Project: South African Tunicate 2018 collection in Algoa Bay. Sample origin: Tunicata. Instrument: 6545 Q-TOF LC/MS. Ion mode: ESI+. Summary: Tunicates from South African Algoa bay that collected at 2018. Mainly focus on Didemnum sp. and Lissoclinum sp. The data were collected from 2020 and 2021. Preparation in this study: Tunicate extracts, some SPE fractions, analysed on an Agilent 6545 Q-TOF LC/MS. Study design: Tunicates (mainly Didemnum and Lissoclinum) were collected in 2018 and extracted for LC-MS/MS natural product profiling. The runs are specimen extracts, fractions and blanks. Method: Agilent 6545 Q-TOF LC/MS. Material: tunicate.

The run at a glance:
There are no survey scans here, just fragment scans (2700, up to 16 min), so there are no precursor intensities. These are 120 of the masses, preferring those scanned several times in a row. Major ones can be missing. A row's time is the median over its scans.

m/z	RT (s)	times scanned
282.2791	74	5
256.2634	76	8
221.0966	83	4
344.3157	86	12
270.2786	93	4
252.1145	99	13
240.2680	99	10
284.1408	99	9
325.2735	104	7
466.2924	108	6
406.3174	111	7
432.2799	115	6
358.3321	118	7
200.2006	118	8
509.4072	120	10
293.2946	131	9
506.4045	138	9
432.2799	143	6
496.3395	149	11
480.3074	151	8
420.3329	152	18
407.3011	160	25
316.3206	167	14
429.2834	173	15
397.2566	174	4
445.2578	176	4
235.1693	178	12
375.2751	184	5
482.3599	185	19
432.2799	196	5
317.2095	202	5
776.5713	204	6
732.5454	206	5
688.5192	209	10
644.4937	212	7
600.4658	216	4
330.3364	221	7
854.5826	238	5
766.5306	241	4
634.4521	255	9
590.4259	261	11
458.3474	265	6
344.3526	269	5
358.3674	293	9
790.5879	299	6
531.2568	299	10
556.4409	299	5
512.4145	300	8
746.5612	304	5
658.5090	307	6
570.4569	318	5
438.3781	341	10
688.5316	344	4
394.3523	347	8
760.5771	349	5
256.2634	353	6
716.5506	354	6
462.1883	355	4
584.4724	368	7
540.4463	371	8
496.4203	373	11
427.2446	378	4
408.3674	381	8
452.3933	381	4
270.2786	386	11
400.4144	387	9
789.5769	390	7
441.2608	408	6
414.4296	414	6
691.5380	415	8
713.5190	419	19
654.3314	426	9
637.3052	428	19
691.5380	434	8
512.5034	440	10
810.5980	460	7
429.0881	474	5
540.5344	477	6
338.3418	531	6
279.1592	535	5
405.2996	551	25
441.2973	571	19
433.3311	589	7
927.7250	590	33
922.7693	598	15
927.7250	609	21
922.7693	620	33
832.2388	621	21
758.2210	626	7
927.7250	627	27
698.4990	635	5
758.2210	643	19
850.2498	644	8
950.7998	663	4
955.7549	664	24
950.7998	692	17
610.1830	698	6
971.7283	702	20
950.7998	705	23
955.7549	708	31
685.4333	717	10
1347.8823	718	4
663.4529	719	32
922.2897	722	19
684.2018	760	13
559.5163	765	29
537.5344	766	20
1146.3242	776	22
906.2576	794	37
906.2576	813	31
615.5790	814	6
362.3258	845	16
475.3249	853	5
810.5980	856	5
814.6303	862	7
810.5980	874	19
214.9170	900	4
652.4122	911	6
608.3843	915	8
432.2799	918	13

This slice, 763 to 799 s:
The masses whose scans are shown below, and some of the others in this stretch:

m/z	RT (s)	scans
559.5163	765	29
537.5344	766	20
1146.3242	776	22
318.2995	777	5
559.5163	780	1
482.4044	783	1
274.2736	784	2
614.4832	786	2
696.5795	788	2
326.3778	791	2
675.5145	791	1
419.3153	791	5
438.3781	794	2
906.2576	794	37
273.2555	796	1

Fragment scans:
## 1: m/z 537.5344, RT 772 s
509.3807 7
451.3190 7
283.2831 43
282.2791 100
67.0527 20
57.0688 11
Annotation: Ion C34H69N2O2+, likely [M+H]+ of C34H68N2O2; structure open. This scan alone may not settle the call.
Fragment ions: 282.2791 C18H36NO+
Possible structures for C34H68N2O2 [M+H]+ (probability): N-[2-(hexadecanoylamino)ethyl]hexadecanamide, CCCCCCCCCCCCCCCC(=O)NCCNC(=O)CCCCCCCCCCCCCCC, p=25%; N-[4-(tetradecanoylamino)butyl]hexadecanamide, CCCCCCCCCCCCCCCC(=O)NCCCCNC(=O)CCCCCCCCCCCCC, p=5%; 2-hexyl-N-[2-(2-hexyldecanoylamino)ethyl]decanamide, CCCCCCCCC(CCCCCC)C(=O)NCCNC(=O)C(CCCCCC)CCCCCCCC, p=3%; something else, p=67%

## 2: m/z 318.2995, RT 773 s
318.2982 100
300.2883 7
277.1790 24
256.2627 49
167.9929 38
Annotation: Ion formula C18H40NO3+; adduct and structure open.

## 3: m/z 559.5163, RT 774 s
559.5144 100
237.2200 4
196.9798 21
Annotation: Elutes with scan 1, and together they fit one molecule, C34H68N2O2, as [M+H]+ there and [M+Na]+ here. That would make the ion C34H68N2NaO2+.

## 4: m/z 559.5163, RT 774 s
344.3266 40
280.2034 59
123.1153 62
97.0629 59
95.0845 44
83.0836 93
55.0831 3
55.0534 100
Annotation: Appears at about the same time as scan 1, and together they fit one molecule, C34H68N2O2, as [M+H]+ there and [M+Na]+ here. So this ion is probably C34H68N2NaO2+.
Fragment ions: 344.3266 C22H43NNa+; 97.0629 C4H10NaO+; 95.0845 C7H11+; 55.0534 C4H7+

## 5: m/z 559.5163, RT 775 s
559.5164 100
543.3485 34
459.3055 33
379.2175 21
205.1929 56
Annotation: Comes out with scan 1, and together they fit one molecule, C34H68N2O2, as [M+H]+ there and [M+Na]+ here. So this ion is probably C34H68N2NaO2+.

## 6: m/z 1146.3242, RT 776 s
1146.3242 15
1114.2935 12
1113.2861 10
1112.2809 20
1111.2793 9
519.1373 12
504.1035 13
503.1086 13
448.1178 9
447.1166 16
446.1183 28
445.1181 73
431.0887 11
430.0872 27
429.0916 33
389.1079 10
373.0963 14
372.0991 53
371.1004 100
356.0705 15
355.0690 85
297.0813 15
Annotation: Reads as siloxane background ion. This scan alone may not settle the call.

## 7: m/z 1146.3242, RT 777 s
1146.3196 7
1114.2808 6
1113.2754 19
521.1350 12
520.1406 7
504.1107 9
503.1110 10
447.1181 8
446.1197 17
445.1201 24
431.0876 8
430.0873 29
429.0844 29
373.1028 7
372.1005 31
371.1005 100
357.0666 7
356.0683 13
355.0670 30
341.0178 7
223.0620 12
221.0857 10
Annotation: Reads as siloxane background ion. This scan alone may not settle the call.

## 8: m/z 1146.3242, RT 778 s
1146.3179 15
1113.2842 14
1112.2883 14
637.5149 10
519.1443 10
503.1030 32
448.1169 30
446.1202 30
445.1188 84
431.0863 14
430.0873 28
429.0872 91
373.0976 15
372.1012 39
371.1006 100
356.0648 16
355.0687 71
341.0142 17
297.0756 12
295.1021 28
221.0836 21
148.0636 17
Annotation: Reads as siloxane background ion. This scan alone may not settle the call.

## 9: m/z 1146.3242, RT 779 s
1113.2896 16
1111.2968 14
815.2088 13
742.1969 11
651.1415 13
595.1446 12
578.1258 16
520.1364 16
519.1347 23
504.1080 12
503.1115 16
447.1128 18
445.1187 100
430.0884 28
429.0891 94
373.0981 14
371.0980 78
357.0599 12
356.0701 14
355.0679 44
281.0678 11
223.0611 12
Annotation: Reads as siloxane background ion. This scan alone may not settle the call.

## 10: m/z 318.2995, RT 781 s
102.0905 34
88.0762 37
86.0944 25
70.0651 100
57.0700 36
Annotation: Ion C18H40NO3+, likely [M+H]+ of C18H39NO3; structure open.
Fragment ions: 102.0905 C5H12NO+; 88.0762 C4H10NO+; 70.0651 C4H8N+; 57.0700 C4H9+

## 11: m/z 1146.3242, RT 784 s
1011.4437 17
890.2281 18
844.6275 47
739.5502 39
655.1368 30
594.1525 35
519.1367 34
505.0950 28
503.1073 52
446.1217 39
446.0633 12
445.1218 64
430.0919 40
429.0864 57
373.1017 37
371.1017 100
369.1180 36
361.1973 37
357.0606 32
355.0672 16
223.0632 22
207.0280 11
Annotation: Reads as siloxane background ion. This scan alone may not settle the call.

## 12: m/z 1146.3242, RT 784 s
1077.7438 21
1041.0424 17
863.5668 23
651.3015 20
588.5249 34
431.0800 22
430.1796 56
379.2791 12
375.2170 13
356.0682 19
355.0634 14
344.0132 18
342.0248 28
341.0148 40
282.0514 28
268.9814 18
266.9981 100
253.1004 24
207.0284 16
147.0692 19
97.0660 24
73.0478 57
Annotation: Reads as siloxane background ion. This scan alone may not settle the call.

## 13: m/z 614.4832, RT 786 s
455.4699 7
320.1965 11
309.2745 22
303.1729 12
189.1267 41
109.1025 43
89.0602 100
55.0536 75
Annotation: Best ion formula, uncertain: C31H68NO10+.
Fragment ions: 320.1965 C19H28O4+•; 189.1267 C13H17O+; 89.0602 C4H9O2+; 55.0536 C4H7+
Possible structures for C31H64O10 [M+NH4]+ (probability): CCCCCCCCCCCCCOCCOCCOCCOCCOCCOCCOCCOCCOCCO, p=30%; something else, p=70%

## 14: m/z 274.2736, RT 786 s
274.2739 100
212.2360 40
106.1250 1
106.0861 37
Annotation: Best ion formula, uncertain: C16H36NO2+.
Fragment ions: 274.2739 C16H36NO2+ (precursor); 212.2360 C14H30N+ (C2H6O2 lost); 106.0861 C4H12NO2+ (C12H24 lost)
Possible structures (probability): Palmitic acid, CCCCCCCCCCCCCCCC(=O)O as [M+NH4]+, p=26%; 2-[2-(dodecylamino)ethoxy]ethanol, CCCCCCCCCCCCNCCOCCO as [M+H]+, p=6%; something else, p=68%

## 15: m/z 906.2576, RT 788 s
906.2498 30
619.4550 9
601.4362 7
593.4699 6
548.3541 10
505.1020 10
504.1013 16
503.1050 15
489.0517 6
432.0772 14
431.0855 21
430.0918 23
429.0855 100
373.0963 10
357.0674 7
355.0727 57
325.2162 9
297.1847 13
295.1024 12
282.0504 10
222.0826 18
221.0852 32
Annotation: Reads as siloxane background ion. This scan alone may not settle the call.

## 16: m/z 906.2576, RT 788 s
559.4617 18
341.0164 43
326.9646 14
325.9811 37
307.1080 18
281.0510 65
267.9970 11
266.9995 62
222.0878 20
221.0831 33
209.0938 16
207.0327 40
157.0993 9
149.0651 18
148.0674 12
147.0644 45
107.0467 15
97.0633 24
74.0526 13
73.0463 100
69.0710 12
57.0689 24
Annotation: Reads as siloxane background ion.

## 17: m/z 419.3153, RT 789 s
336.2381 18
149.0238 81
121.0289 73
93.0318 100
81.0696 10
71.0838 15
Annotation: Ion formula C26H43O4+; adduct and structure open.
Fragment ions: 149.0238 C8H5O3+; 121.0289 C7H5O2+; 81.0696 C6H9+

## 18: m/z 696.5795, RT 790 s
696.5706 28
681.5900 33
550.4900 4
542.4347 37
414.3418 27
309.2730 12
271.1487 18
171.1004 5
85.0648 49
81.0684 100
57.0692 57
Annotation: Low-mass fragments fit 85.0648 C5H9O+, 57.0692 C4H9+.

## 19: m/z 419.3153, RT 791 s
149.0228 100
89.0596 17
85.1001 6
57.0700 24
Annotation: Ion C26H43O4+, likely [M+H]+ of C26H42O4; structure open.
Fragment ions: 149.0228 C8H5O3+; 57.0700 C4H9+
Possible structures for C26H42O4 [M+H]+ (probability): Diisononyl phthalate, CC(C)CCCCCCOC(=O)c1ccccc1C(=O)OCCCCCCC(C)C, p=32%; Dinonyl phthalate, CCCCCCCCCOC(=O)c1ccccc1C(=O)OCCCCCCCCC, p=6%; Octyl decyl phthalate, CCCCCCCCCCOC(=O)c1ccccc1C(=O)OCCCCCCCC, p=3%; something else, p=59%

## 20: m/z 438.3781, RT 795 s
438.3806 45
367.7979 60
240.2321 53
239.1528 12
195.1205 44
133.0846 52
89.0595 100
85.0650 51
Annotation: Ion formula C23H52NO6+; adduct and structure open. This scan alone may not settle the call.
Fragment ions: 438.3806 C23H52NO6+ (precursor); 240.2321 C15H30NO+; 85.0650 C5H9O+

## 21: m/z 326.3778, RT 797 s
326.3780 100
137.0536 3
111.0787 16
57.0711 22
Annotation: Best ion formula, uncertain: C22H48N+. This scan alone may not settle the call.

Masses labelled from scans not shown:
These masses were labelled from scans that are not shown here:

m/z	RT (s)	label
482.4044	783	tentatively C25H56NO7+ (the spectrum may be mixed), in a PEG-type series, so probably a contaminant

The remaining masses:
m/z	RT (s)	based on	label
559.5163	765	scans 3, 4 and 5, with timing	probably [M+Na]+ of the molecule that gives 537.5344 (C34H68N2O2)
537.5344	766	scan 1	probably C34H68N2O2 [M+H]+
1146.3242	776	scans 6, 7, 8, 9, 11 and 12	probably a siloxane background ion
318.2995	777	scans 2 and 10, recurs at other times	probably C18H39NO3 [M+H]+ (perhaps background, or a peak's tail)
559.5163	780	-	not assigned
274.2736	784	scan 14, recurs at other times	tentatively C16H36NO2+ (perhaps background, or a peak's tail)
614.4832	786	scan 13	tentatively C31H68NO10+, in a PEG-type series, so probably a contaminant
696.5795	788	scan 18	not assigned
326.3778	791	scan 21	tentatively C22H48N+
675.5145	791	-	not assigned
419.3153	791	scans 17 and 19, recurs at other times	probably C26H42O4 [M+H]+ (perhaps background, or a peak's tail)
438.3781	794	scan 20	probably C23H52NO6+, in a PEG-type series, so probably a contaminant
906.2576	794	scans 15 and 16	probably a siloxane background ion
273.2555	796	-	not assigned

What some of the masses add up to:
- At 766 s, 2 masses probably come from one molecule, C34H68N2O2: 537.5344 [M+H]+ and 559.5163 [M+Na]+.